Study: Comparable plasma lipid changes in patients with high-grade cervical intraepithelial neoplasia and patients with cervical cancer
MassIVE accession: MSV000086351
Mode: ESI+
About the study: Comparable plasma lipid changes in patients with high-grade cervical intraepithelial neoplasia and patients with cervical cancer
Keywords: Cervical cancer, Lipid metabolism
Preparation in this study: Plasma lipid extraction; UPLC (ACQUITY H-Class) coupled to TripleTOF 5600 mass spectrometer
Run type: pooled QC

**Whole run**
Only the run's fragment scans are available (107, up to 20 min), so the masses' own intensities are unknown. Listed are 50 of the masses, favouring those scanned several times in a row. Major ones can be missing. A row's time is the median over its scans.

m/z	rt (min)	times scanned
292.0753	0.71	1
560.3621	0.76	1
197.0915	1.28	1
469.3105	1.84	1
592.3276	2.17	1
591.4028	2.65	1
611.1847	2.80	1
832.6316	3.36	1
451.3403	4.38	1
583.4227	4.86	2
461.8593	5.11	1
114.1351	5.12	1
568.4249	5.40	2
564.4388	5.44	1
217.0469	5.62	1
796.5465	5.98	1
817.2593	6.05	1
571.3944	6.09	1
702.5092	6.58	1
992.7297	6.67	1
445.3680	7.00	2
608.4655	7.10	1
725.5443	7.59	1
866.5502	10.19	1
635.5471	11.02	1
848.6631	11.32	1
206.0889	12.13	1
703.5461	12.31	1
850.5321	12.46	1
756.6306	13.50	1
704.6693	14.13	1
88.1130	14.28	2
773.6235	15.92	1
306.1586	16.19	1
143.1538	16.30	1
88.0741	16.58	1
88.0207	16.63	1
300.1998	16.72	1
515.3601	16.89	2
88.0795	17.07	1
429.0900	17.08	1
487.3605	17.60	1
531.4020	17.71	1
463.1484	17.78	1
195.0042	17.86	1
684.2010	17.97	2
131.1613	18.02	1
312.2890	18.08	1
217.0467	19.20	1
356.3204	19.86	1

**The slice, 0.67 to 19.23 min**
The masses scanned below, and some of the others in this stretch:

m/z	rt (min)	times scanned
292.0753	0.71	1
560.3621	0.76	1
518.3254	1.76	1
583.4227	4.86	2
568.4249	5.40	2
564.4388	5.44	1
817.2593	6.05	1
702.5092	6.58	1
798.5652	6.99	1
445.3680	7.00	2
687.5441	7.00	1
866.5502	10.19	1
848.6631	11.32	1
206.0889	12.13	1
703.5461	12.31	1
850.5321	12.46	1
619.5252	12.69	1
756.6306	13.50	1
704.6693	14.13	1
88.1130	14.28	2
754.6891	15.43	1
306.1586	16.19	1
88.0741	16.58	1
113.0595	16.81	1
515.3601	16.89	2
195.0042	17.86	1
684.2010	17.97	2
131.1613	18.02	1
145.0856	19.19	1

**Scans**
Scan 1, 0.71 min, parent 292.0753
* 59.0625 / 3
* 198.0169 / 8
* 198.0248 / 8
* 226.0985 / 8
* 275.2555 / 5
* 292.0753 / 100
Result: [M+H]+ of C13H13N3O3S; best candidate, uncertain: CC(=O)Nc1ccc(S(=O)(=O)Nc2ccccn2)cc1.
Candidates for C13H13N3O3S [M+H]+, with the chance of each: CC(=O)Nc1ccc(S(=O)(=O)Nc2ccccn2)cc1 (53%); not listed (47%)
Assigned peaks: 226.0985 C13H12N3O+ (H2O2S lost); 292.0753 C13H14N3O3S+ precursor

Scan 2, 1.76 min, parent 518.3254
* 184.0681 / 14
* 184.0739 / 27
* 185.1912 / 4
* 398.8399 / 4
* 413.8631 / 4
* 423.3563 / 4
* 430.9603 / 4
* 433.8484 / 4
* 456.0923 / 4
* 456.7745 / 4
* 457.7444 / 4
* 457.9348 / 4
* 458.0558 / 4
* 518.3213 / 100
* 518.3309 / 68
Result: Likely the lipid LPC 18:3 (C26H48NO7P, [M+H]+).

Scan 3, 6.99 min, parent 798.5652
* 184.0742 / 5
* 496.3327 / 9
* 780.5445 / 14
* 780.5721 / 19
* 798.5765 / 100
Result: Best ion formula, uncertain: C44H81NO9P+.

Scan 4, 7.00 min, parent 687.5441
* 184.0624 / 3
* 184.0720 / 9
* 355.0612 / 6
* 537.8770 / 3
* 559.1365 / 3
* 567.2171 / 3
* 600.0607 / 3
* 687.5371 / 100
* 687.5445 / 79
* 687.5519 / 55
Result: Tentatively the lipid SM 33:2;O2 (C38H75N2O6P, [M+H]+).

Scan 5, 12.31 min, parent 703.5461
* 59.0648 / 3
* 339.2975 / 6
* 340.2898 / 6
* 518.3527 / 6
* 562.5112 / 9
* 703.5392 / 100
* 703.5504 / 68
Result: Best ion formula, uncertain: C39H77NO7P+. The selected precursor is its M+1 isotope peak.

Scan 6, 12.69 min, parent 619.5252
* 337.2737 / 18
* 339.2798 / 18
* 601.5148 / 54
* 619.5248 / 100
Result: Best ion formula, uncertain: C39H71O5+. This scan alone may not settle the call.

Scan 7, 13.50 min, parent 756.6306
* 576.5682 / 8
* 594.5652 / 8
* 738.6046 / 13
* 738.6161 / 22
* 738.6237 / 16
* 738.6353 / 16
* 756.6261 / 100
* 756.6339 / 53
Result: Best ion formula, uncertain: C44H86NO8+. This scan alone may not settle the call.

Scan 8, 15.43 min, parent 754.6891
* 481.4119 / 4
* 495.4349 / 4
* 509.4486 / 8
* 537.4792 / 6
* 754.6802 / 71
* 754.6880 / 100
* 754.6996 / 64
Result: Ion formula C46H92NO6+; adduct and structure open. Class: Glycerolipids.

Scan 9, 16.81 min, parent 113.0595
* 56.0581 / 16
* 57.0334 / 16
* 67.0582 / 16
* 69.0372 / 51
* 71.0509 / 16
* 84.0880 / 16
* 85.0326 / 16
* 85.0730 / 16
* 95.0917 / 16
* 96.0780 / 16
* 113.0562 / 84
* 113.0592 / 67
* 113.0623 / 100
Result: Best ion formula, uncertain: C6H9O2+.

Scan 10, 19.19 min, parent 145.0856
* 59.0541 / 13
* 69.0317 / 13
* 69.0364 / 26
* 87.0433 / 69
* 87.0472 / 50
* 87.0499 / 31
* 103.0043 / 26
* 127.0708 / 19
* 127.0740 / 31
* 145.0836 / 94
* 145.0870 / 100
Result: Best ion formula, uncertain: C7H13O3+.

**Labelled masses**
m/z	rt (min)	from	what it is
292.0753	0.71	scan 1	tentatively CC(=O)Nc1ccc(S(=O)(=O)Nc2ccccn2)cc1, C13H13N3O3S [M+H]+
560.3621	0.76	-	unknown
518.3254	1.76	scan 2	likely LPC 18:3, C26H48NO7P [M+H]+
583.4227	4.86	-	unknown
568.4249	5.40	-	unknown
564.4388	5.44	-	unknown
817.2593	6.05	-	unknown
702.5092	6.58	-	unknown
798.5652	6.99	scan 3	tentatively C44H81NO9P+
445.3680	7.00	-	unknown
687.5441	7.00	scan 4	tentatively SM 33:2;O2, C38H75N2O6P [M+H]+
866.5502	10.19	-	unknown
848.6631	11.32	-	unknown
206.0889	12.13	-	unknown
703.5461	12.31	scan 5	perhaps an isotope peak of C39H77NO7P+
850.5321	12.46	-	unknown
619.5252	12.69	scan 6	tentatively C39H71O5+
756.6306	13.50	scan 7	tentatively C44H86NO8+
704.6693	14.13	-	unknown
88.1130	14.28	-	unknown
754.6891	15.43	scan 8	C46H92NO6+
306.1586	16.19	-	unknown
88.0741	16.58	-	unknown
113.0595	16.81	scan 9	tentatively C6H9O2+
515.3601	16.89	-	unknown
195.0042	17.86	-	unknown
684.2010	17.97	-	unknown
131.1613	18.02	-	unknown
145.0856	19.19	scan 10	tentatively C7H13O3+